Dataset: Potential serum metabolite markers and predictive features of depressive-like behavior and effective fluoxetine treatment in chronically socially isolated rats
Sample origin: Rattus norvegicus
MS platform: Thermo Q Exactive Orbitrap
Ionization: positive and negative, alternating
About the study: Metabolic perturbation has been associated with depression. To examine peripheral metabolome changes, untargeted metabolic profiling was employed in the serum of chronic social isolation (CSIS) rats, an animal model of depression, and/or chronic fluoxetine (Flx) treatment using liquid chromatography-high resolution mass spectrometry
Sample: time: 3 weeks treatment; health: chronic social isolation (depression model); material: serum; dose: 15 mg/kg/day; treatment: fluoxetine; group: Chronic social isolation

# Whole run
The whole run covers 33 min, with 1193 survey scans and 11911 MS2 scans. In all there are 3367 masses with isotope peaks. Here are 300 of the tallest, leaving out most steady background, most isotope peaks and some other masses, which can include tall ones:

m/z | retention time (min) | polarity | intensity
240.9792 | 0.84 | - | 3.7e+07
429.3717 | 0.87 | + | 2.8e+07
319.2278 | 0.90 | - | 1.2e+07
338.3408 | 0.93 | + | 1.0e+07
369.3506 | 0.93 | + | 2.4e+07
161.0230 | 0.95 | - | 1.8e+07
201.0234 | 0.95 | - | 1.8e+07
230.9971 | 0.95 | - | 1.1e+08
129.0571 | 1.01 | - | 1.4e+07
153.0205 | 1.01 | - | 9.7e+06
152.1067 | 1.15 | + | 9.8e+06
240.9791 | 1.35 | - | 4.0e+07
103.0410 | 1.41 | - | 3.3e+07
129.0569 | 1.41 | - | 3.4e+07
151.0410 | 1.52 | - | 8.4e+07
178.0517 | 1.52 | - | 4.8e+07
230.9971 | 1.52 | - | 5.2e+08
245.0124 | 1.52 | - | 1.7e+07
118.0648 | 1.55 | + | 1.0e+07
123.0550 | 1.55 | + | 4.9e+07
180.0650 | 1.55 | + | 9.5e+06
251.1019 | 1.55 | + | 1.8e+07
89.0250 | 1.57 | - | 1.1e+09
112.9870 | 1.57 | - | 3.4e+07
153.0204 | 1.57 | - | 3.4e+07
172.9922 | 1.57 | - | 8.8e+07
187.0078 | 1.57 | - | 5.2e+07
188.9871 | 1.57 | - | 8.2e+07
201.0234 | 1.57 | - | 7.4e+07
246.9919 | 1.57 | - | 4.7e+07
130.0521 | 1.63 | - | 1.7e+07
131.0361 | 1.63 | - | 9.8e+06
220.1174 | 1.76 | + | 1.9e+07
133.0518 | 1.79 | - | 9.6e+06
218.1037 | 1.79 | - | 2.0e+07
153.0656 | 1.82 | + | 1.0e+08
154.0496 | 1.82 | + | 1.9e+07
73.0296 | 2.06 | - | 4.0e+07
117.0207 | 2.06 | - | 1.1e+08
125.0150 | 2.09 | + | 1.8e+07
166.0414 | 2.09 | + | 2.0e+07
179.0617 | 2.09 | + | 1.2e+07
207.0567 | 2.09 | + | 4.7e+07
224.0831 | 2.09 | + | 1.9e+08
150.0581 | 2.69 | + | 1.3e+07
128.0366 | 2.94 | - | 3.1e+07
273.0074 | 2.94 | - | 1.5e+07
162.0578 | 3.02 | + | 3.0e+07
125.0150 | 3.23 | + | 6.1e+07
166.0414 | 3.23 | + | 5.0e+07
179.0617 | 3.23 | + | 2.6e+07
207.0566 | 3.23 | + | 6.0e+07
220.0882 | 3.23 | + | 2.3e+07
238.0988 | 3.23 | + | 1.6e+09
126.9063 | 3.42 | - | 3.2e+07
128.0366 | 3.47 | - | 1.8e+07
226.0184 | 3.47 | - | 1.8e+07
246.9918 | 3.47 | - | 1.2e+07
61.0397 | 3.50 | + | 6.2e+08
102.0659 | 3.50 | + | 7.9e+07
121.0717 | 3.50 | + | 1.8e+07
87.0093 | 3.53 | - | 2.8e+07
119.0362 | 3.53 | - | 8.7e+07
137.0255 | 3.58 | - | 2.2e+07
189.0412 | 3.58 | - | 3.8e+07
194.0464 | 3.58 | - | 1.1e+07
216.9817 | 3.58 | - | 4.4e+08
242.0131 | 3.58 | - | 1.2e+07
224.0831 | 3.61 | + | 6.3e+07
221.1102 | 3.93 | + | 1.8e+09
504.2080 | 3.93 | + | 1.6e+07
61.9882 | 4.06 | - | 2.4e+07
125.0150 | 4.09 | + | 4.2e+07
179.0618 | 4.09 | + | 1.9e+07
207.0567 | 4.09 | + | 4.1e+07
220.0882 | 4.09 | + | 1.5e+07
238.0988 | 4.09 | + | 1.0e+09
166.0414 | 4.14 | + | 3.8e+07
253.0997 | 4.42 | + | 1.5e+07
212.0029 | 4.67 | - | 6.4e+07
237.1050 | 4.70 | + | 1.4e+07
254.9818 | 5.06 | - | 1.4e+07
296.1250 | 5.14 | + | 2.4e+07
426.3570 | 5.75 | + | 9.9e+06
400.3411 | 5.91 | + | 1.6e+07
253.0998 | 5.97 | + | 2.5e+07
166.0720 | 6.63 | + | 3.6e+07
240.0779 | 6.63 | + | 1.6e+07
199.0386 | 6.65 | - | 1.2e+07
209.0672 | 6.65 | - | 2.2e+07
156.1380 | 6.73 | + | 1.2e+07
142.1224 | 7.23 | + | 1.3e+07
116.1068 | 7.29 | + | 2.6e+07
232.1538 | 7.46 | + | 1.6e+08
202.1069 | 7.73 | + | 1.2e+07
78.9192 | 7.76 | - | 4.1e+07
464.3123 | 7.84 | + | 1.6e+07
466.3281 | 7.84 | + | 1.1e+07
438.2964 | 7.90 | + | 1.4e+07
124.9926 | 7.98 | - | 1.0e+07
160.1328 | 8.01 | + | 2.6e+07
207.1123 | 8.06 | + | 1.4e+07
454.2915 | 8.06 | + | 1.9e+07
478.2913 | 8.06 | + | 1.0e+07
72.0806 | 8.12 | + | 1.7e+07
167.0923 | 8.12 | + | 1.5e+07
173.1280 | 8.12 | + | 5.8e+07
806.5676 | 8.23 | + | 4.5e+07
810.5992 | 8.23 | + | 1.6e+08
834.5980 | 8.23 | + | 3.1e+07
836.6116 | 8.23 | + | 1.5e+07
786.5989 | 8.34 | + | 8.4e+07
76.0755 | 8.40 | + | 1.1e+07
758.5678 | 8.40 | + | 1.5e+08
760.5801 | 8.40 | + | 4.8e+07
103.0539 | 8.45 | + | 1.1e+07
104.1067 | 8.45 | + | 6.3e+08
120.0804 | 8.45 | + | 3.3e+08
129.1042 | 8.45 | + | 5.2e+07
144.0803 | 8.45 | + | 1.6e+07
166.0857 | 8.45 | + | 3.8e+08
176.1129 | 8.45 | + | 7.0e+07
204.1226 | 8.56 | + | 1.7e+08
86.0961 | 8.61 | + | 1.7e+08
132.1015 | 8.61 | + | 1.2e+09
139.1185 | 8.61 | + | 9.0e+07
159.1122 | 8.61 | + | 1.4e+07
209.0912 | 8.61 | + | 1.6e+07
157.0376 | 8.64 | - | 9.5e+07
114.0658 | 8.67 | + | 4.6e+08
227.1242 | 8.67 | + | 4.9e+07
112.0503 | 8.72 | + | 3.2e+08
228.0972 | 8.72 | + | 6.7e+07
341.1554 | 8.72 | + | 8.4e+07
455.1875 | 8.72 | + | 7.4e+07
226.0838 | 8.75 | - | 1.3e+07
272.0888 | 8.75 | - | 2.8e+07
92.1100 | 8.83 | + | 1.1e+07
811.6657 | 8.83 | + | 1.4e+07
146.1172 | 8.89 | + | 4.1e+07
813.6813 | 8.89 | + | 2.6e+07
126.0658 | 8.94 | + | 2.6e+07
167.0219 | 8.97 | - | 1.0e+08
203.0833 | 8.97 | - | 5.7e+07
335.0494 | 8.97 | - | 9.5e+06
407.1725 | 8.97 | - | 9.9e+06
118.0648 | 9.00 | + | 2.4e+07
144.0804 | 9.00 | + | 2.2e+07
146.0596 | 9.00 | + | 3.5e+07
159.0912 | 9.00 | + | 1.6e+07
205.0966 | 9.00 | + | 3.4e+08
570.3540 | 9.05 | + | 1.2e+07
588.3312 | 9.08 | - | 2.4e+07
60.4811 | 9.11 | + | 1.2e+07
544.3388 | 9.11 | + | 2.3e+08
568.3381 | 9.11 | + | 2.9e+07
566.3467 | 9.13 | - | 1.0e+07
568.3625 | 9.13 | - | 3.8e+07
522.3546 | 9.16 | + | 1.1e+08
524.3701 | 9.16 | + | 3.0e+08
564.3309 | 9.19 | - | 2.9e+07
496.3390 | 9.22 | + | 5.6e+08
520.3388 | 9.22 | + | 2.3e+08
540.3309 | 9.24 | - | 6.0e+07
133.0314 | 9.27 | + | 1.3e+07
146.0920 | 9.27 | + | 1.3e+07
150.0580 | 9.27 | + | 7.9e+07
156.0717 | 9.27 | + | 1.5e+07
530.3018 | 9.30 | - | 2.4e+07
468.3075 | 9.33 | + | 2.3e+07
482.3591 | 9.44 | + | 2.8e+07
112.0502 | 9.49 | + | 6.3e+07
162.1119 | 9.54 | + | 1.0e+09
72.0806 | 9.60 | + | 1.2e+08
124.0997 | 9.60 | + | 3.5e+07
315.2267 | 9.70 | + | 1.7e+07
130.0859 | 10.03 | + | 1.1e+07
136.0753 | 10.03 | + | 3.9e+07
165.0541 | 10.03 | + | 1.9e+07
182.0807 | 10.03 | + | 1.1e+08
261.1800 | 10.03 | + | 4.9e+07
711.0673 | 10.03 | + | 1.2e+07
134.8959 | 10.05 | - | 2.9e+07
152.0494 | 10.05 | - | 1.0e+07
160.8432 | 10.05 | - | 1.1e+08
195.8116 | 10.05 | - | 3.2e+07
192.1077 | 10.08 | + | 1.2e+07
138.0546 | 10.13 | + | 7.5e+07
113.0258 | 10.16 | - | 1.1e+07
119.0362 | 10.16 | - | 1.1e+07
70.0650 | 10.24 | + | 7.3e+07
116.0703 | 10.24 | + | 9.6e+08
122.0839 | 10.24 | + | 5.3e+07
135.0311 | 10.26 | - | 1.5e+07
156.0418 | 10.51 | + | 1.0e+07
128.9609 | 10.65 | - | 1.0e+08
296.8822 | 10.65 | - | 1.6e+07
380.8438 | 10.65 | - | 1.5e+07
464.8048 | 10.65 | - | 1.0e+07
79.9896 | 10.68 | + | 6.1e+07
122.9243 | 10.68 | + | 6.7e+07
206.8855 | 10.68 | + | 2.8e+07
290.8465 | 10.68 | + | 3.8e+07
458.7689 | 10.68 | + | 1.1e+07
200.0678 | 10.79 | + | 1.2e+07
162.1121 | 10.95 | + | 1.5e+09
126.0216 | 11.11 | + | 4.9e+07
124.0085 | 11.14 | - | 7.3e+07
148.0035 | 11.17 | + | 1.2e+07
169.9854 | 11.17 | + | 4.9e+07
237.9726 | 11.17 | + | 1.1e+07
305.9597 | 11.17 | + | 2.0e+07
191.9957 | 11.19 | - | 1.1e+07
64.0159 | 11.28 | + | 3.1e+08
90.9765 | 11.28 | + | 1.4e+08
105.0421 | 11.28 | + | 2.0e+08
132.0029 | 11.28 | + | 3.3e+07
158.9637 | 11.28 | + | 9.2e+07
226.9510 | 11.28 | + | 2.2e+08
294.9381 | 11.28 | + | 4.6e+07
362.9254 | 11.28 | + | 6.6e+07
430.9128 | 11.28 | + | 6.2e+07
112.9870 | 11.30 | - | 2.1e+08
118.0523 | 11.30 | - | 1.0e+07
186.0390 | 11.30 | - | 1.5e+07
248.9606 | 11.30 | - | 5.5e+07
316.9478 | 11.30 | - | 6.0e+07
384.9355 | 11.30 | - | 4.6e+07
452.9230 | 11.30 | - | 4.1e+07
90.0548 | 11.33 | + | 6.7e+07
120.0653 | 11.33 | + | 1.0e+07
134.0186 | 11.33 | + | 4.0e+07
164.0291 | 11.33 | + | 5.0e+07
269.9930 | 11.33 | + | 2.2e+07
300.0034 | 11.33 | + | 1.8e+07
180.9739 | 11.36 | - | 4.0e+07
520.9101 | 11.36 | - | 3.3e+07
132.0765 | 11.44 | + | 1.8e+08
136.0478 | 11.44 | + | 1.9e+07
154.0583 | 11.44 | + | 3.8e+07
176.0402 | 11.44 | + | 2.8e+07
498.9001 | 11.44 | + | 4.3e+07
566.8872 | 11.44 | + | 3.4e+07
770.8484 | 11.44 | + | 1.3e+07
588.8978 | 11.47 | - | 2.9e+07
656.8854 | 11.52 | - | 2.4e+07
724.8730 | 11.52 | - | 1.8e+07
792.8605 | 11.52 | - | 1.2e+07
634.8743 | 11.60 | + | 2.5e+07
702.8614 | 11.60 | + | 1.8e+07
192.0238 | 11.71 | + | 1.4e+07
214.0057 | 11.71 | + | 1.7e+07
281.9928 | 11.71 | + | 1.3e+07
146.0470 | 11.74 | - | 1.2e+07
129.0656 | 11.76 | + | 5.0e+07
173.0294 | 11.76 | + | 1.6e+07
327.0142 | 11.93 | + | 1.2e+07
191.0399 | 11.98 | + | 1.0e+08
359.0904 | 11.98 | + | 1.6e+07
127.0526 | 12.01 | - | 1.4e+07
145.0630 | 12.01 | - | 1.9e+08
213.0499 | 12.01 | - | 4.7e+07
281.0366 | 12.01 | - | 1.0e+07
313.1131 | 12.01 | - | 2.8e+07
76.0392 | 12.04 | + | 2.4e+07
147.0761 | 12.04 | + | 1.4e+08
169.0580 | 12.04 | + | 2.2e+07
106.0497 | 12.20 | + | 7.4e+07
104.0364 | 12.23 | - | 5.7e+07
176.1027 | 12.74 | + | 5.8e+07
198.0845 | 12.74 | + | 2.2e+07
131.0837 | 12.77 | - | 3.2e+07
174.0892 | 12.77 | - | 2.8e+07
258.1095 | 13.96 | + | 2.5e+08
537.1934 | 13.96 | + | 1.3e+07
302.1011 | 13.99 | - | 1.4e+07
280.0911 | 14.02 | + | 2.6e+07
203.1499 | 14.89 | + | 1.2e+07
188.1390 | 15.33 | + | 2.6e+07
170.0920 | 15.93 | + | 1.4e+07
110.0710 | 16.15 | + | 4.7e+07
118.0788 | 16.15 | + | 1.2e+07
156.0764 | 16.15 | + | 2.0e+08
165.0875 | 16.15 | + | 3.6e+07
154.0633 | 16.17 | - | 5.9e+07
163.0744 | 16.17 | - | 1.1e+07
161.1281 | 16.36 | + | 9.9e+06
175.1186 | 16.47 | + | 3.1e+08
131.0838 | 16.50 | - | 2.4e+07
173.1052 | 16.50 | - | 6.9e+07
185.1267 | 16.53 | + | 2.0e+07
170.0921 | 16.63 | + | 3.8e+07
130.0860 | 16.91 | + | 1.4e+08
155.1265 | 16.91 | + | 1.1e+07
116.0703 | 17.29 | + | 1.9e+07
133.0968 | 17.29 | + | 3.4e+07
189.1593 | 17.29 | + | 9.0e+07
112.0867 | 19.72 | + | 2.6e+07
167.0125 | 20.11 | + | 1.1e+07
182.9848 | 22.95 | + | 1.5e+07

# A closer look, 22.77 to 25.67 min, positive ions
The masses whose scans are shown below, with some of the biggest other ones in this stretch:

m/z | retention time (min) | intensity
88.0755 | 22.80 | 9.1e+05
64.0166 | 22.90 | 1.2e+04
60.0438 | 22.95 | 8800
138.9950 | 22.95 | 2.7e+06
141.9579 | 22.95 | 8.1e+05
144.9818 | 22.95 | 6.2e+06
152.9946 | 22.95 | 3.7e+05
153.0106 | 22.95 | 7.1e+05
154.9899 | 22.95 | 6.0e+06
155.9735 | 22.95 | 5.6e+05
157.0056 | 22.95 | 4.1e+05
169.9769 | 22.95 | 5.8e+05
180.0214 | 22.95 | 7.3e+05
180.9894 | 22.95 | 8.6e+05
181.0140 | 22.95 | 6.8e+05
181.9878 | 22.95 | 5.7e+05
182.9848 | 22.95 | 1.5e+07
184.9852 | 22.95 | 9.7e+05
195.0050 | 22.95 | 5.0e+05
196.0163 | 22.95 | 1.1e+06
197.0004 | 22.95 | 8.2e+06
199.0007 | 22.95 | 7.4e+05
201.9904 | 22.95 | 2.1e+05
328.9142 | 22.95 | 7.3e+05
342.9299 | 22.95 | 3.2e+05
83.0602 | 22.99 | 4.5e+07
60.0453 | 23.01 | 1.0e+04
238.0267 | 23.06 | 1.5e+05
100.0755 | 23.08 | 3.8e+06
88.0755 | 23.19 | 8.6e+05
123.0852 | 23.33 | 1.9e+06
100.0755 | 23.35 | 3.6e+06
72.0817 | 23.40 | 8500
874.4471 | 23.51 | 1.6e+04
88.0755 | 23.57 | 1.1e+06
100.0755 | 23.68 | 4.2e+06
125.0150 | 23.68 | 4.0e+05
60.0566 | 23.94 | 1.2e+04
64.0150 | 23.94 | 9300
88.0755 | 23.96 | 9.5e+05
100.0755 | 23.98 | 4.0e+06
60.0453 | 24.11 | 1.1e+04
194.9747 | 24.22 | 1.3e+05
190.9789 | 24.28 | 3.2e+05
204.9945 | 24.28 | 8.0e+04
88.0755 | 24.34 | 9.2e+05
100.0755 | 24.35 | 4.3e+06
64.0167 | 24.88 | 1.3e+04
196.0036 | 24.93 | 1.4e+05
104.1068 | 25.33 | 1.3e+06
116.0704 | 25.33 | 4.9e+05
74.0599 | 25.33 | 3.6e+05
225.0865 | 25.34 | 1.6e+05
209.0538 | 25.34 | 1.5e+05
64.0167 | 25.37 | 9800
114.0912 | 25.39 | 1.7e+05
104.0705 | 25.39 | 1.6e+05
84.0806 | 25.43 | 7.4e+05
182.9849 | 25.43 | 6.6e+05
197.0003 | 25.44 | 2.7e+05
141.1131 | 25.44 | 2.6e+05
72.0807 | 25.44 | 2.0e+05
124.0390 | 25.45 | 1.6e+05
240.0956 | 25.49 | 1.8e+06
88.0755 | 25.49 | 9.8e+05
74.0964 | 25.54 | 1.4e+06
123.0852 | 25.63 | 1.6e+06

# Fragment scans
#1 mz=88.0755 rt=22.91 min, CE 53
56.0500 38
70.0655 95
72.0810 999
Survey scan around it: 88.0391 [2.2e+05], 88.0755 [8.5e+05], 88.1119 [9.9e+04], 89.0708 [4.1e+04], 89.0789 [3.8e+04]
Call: The ion is C4H10NO+.

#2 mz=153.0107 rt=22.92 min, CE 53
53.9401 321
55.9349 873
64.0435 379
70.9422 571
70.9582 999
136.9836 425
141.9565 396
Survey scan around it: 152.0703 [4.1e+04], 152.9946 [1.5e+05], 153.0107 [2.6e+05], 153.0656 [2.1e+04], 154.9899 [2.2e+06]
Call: Reads as inorganic or metal-containing ion. A better scan would help confirm this.

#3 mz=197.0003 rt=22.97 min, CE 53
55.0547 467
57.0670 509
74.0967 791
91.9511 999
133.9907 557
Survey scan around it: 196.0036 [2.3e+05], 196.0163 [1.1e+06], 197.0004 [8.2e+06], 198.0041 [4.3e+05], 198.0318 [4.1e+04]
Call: Reads as inorganic or metal-containing ion. A better scan would help confirm this.

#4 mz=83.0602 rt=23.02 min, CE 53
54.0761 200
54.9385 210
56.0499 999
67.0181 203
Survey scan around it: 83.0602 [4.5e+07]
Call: Ion C4H7N2+, likely [M+H]+ of C4H6N2; structure open.
Candidates for C4H6N2 [M+H]+, with the chance of each:
- 0.41 Fomepizole, Cc1cn[nH]c1
- 0.11 1-Methylimidazole, Cn1ccnc1
- 0.05 4-methylimidazole, Cc1cnc[nH]1
- 0.43 not listed

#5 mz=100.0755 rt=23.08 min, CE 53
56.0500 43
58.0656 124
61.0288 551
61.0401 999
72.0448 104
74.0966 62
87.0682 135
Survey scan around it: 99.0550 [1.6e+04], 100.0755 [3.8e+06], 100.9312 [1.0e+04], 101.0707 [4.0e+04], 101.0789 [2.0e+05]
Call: The ion is C5H10NO+. Much of the strong signal is not assigned to this ion.

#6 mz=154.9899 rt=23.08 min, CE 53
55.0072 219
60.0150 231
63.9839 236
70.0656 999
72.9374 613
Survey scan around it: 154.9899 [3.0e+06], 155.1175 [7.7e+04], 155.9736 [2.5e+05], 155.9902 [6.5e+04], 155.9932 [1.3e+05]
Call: Reads as inorganic or metal-containing ion. A better scan would help confirm this.

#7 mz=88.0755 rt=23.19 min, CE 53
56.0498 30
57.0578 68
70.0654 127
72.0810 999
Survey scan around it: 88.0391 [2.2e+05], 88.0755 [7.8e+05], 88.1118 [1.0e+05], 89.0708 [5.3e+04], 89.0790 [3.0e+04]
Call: Ion C4H10NO+, likely [M+H]+ of C4H9NO; structure open.

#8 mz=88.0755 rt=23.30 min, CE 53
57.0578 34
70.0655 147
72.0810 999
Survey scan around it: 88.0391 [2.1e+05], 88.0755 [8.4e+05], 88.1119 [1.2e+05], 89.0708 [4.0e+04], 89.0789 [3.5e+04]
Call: The ion is C4H10NO+.

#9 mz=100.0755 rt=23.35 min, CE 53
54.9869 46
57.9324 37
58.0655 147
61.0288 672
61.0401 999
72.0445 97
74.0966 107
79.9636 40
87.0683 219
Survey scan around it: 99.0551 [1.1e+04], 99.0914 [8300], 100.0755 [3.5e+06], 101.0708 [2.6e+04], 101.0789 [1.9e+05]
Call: Ion formula probably C5H10NO+. A better scan would help confirm this. Much of the strong signal is not assigned to this ion.

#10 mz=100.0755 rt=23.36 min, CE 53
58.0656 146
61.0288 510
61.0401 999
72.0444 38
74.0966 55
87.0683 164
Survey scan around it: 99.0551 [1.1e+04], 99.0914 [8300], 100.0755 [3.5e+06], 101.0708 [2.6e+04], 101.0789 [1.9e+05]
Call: Ion formula probably C5H10NO+. A better scan would help confirm this. Much of the strong signal is not assigned to this ion.

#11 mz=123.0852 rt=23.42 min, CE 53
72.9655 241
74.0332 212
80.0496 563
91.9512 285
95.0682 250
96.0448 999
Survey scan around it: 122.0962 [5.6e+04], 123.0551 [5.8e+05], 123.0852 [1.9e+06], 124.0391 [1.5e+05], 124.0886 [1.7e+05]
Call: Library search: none. No confident formula.

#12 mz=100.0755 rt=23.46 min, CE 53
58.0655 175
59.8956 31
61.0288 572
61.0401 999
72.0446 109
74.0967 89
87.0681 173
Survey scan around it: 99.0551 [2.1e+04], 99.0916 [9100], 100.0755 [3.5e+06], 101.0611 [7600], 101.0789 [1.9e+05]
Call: Ion formula probably C5H10NO+. A better scan would help confirm this. Much of the strong signal is not assigned to this ion.

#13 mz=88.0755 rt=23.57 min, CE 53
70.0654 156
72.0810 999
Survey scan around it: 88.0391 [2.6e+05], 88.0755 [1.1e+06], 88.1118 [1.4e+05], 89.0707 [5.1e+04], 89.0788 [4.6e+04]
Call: Ion C4H10NO+, likely [M+H]+ of C4H9NO; structure open.

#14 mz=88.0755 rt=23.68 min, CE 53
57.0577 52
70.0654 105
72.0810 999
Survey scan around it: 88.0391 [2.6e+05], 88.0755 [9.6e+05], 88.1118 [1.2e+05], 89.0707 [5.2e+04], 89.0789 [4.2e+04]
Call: Ion C4H10NO+, likely [M+H]+ of C4H9NO; structure open.

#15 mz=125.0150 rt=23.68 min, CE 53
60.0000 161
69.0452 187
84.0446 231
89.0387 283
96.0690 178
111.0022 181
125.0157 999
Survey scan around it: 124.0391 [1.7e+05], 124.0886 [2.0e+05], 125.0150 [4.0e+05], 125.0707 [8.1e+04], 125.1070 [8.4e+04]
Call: Ion formula probably C7H6Cl+. A better scan would help confirm this.

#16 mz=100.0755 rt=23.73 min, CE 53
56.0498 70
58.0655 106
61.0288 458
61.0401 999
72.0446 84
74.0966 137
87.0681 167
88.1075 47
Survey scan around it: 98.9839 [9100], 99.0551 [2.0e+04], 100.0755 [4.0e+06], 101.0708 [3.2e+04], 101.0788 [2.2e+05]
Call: The ion is C5H10NO+. Much of the strong signal is not assigned to this ion.

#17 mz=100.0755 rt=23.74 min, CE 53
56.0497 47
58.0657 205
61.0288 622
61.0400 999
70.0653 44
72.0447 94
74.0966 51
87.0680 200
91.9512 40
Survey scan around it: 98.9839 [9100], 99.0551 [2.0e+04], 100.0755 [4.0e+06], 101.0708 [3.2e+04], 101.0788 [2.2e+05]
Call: The ion is C5H10NO+. Much of the strong signal is not assigned to this ion.

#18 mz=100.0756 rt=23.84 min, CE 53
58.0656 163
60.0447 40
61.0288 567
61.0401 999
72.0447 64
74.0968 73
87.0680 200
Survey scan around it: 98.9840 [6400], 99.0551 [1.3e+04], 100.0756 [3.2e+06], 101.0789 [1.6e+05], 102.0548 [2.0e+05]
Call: The ion is C5H10NO+. Much of the strong signal is not assigned to this ion.

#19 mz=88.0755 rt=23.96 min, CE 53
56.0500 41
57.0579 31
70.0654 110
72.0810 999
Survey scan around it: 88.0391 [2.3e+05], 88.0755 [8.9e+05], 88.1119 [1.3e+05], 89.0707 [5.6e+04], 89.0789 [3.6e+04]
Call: Ion C4H10NO+, likely [M+H]+ of C4H9NO; structure open.

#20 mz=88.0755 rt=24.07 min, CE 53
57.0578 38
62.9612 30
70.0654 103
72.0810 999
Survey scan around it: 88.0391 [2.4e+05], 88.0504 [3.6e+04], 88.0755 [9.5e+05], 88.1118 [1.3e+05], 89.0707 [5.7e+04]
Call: Ion C4H10NO+, likely [M+H]+ of C4H9NO; structure open.

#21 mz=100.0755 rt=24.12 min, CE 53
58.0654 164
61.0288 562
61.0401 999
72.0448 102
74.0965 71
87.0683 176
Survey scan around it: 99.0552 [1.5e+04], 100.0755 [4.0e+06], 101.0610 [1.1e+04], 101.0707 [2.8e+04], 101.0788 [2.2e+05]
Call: The ion is C5H10NO+. Much of the strong signal is not assigned to this ion.

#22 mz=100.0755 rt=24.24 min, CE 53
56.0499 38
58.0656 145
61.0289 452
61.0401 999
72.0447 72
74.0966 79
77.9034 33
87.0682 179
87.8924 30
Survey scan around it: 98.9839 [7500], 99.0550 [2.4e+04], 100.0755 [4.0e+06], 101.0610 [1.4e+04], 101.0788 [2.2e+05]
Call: Ion formula probably C5H10NO+. A better scan would help confirm this. Much of the strong signal is not assigned to this ion.

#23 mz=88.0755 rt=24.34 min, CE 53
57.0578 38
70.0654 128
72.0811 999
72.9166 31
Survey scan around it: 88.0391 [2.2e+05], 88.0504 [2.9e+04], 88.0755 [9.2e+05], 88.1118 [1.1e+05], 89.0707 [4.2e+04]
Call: Ion C4H10NO+, likely [M+H]+ of C4H9NO; structure open.

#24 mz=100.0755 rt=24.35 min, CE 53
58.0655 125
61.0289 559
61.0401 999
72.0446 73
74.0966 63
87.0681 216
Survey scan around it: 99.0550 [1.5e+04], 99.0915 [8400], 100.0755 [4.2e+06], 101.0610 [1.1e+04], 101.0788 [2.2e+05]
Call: Ion formula probably C5H10NO+. A better scan would help confirm this. Much of the strong signal is not assigned to this ion.

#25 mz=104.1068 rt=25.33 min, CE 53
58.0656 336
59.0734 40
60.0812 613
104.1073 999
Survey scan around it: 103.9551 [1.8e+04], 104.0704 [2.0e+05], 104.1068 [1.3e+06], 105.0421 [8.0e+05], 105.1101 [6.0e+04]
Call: Tentatively Choline, C[N+](C)(C)CCO (C5H14NO, [M]+).
Candidates for C5H14NO [M]+, with the chance of each:
- 0.67 Choline, C[N+](C)(C)CCO
- 0.33 not listed

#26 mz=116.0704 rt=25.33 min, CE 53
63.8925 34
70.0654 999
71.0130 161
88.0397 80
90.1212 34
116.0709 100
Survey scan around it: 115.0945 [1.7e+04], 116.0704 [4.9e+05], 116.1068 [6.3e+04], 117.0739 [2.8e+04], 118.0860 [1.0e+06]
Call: Tentatively Proline, O=C(O)C1CCCN1 (C5H9NO2, [M+H]+). Class: Carboxylic acids and derivatives.
Candidates for C5H9NO2 [M+H]+, with the chance of each:
- 0.59 Proline, O=C(O)C1CCCN1
- 0.41 not listed

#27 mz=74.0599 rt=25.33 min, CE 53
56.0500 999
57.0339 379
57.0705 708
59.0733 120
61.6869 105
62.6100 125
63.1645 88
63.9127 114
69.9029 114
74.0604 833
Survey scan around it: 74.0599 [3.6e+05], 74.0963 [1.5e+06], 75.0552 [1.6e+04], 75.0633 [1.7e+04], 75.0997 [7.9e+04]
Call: Ion formula probably C3H8NO+. This spectrum alone may not be enough to confirm it. The spectrum may be mixed.
Candidates for C3H7NO [M+H]+, with the chance of each:
- 0.09 N-Methylacetamide, CNC(C)=O
- 0.07 Propanamide, CCC(N)=O
- 0.06 3-methylaziridin-2-ol, CC1NC1O
- 0.04 Acetone oxime, CC(C)=NO
- 0.03 3-aminoprop-2-en-1-ol, NC=CCO
- 0.71 not listed

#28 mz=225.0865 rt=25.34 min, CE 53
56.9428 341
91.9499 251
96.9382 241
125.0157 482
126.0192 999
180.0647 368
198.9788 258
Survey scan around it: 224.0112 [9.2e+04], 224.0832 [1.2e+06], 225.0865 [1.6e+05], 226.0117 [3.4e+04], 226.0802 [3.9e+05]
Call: The ion is C12H15ClNO+. The selected precursor is its M+1 isotope peak.

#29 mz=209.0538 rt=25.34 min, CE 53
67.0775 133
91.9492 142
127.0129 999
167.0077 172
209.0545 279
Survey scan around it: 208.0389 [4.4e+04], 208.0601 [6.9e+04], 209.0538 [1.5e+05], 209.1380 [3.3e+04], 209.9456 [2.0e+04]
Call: The ion is C12H12ClO+. The selected precursor is its M+2 isotope peak.

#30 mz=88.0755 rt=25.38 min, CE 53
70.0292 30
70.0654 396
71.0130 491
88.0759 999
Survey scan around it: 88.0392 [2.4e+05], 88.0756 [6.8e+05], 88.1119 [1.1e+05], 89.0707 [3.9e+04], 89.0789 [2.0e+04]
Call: Ion C4H10NO+, likely [M+H]+ of C4H9NO; structure open.

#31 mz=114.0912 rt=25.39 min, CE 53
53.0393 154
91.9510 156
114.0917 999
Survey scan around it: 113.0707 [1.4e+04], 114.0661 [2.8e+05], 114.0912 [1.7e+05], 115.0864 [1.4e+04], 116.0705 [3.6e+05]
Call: Ion formula probably C6H12NO+. A better scan would help confirm this. The spectrum may be mixed.

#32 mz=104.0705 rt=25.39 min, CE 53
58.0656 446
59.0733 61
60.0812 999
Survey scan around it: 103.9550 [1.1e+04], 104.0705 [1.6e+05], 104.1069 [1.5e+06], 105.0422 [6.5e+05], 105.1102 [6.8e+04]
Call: Ion C4H10NO2+, likely [M+H]+ of C4H9NO2; structure open. The spectrum may be mixed.

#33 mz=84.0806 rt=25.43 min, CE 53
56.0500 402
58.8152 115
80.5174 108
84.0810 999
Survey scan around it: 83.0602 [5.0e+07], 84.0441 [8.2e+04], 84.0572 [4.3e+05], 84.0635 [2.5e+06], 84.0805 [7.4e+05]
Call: The ion is C5H10N+. A better scan would help confirm this. The spectrum may be mixed.
Candidates for C5H11NO [M+H-H2O]+, with the chance of each:
- 0.22 Prolinol, OCC1CCCN1
- 0.78 not listed

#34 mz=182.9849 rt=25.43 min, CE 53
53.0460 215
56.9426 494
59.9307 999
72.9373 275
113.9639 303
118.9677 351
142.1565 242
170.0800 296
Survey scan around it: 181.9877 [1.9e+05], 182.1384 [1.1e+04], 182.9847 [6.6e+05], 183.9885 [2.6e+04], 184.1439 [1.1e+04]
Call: Reads as inorganic or metal-containing ion.

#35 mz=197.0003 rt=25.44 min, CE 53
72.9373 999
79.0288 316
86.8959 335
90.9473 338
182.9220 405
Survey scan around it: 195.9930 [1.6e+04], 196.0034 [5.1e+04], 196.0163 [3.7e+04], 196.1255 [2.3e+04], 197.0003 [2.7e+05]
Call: Reads as inorganic or metal-containing ion.

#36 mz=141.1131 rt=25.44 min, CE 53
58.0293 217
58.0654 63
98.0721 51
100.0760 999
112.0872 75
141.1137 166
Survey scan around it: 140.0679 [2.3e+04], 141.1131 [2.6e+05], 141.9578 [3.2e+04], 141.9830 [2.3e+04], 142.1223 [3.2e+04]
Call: Ion formula probably C6H13N4+. Much of the strong signal is not assigned to this ion.

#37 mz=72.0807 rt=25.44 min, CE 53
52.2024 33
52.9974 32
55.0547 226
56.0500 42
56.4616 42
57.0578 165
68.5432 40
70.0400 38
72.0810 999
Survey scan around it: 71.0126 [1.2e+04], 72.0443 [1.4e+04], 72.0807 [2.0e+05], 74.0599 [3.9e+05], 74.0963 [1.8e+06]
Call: Ion C4H10N+, likely [M+H]+ of C4H9N; structure open.

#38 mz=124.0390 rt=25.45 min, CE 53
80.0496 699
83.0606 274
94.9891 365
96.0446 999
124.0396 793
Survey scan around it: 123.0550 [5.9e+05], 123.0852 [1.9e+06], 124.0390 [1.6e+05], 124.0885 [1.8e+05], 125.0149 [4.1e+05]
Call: [M+H]+ of C6H5NO2; a weak lead is nicotinic acid, O=C(O)c1cccnc1 or something close to it. The spectrum may be mixed.
Candidates for C6H5NO2 [M+H]+, with the chance of each:
- 0.48 nicotinic acid, O=C(O)c1cccnc1
- 0.16 Isonicotinic acid, O=C(O)c1ccncc1
- 0.36 not listed

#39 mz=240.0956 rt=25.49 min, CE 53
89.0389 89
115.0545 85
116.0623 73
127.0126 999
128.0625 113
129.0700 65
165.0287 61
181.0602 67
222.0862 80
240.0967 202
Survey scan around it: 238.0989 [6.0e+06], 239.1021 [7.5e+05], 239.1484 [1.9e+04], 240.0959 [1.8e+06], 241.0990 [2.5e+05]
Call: The ion is C13H17ClNO+. The selected precursor is its M+2 isotope peak.

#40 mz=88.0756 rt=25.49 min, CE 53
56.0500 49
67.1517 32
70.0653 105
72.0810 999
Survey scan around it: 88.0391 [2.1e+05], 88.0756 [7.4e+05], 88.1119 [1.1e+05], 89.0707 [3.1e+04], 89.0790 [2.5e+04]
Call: Ion C4H10NO+, likely [M+H]+ of C4H9NO; structure open.

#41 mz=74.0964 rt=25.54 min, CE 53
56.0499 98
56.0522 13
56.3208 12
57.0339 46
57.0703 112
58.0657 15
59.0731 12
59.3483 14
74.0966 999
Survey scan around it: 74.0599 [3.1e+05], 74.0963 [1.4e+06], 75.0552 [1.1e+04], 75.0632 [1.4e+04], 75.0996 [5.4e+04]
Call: Ion C4H12N+, likely [M+H]+ of C4H11N; structure open.

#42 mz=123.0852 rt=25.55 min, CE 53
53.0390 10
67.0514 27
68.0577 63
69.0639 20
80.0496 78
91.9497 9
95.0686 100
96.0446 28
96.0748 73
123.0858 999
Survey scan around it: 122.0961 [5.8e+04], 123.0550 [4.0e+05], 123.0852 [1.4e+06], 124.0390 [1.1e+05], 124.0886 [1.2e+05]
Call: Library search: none. No confident formula. Precursor loses HCN to 96.0748.

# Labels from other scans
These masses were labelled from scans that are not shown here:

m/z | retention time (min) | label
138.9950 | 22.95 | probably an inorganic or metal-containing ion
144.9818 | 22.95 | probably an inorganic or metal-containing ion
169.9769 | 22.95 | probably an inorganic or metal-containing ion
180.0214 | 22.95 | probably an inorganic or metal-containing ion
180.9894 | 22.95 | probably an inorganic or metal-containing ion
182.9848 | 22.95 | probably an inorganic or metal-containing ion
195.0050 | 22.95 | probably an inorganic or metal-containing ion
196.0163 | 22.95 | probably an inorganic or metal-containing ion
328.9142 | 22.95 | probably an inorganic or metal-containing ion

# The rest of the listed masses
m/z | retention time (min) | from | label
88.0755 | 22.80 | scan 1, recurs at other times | probably C4H10NO+ (perhaps background, or a peak's tail)
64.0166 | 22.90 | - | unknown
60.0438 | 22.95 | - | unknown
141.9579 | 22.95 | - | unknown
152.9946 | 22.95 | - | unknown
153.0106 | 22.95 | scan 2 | probably an inorganic or metal-containing ion
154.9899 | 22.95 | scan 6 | probably an inorganic or metal-containing ion
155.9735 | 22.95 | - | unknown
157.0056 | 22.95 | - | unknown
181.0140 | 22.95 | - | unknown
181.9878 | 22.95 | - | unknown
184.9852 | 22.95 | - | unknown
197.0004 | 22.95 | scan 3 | probably an inorganic or metal-containing ion
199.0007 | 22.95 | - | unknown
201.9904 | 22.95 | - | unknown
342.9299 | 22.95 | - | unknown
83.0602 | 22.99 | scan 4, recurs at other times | probably C4H6N2 [M+H]+ (perhaps background, or a peak's tail)
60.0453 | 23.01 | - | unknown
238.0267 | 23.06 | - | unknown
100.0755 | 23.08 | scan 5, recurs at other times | probably C5H10NO+ (the spectrum may be mixed) (perhaps background, or a peak's tail)
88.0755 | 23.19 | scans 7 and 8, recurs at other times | probably C4H9NO [M+H]+ (perhaps background, or a peak's tail)
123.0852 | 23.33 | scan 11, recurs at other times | unknown (perhaps background, or a peak's tail)
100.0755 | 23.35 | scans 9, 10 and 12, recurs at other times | tentatively C5H10NO+ (the spectrum may be mixed) (perhaps background, or a peak's tail)
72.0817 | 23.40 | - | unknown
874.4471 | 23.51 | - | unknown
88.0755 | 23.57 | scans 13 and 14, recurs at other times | probably C4H9NO [M+H]+ (perhaps background, or a peak's tail)
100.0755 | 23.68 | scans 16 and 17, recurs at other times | probably C5H10NO+ (the spectrum may be mixed) (perhaps background, or a peak's tail)
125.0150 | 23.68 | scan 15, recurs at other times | tentatively C7H6Cl+ (perhaps background, or a peak's tail)
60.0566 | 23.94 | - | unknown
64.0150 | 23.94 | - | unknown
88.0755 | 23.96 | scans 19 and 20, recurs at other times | probably C4H9NO [M+H]+ (perhaps background, or a peak's tail)
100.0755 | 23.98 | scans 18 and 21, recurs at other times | probably C5H10NO+ (the spectrum may be mixed) (perhaps background, or a peak's tail)
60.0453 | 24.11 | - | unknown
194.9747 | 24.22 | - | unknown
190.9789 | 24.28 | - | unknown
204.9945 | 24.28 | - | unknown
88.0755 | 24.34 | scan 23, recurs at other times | probably C4H9NO [M+H]+ (perhaps background, or a peak's tail)
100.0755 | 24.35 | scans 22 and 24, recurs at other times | tentatively C5H10NO+ (the spectrum may be mixed) (perhaps background, or a peak's tail)
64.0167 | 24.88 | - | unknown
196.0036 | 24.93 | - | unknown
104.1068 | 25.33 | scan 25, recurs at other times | tentatively Choline, C5H14NO [M]+ (perhaps background, or a peak's tail)
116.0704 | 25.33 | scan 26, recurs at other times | tentatively Proline, C5H9NO2 [M+H]+ (perhaps background, or a peak's tail)
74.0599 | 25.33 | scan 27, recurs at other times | tentatively C3H8NO+ (the spectrum may be mixed) (perhaps background, or a peak's tail)
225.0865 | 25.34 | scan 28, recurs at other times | perhaps an isotope peak of C12H15ClNO+ (perhaps background, or a peak's tail)
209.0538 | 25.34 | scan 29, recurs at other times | perhaps an isotope peak of C12H12ClO+ (perhaps background, or a peak's tail)
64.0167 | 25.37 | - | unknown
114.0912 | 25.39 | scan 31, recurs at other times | tentatively C6H12NO+ (the spectrum may be mixed) (perhaps background, or a peak's tail)
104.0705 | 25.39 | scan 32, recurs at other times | probably C4H9NO2 [M+H]+ (the spectrum may be mixed) (perhaps background, or a peak's tail)
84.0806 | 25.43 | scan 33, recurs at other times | probably C5H10N+ (the spectrum may be mixed) (perhaps background, or a peak's tail)
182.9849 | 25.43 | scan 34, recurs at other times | probably an inorganic or metal-containing ion (perhaps background, or a peak's tail)
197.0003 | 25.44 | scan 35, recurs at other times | probably an inorganic or metal-containing ion (perhaps background, or a peak's tail)
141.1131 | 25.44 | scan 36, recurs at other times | tentatively C6H13N4+ (the spectrum may be mixed) (perhaps background, or a peak's tail)
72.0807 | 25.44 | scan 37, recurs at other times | probably C4H9N [M+H]+ (perhaps background, or a peak's tail)
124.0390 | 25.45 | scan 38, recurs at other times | tentatively nicotinic acid or an isomer, C6H5NO2 [M+H]+ (the spectrum may be mixed) (perhaps background, or a peak's tail)
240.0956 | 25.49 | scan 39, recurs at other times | perhaps an isotope peak of C13H17ClNO+ (perhaps background, or a peak's tail)
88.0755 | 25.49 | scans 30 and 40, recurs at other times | probably C4H9NO [M+H]+ (perhaps background, or a peak's tail)
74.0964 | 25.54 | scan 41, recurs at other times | probably C4H11N [M+H]+ (perhaps background, or a peak's tail)
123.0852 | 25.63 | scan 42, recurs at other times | unknown (perhaps background, or a peak's tail)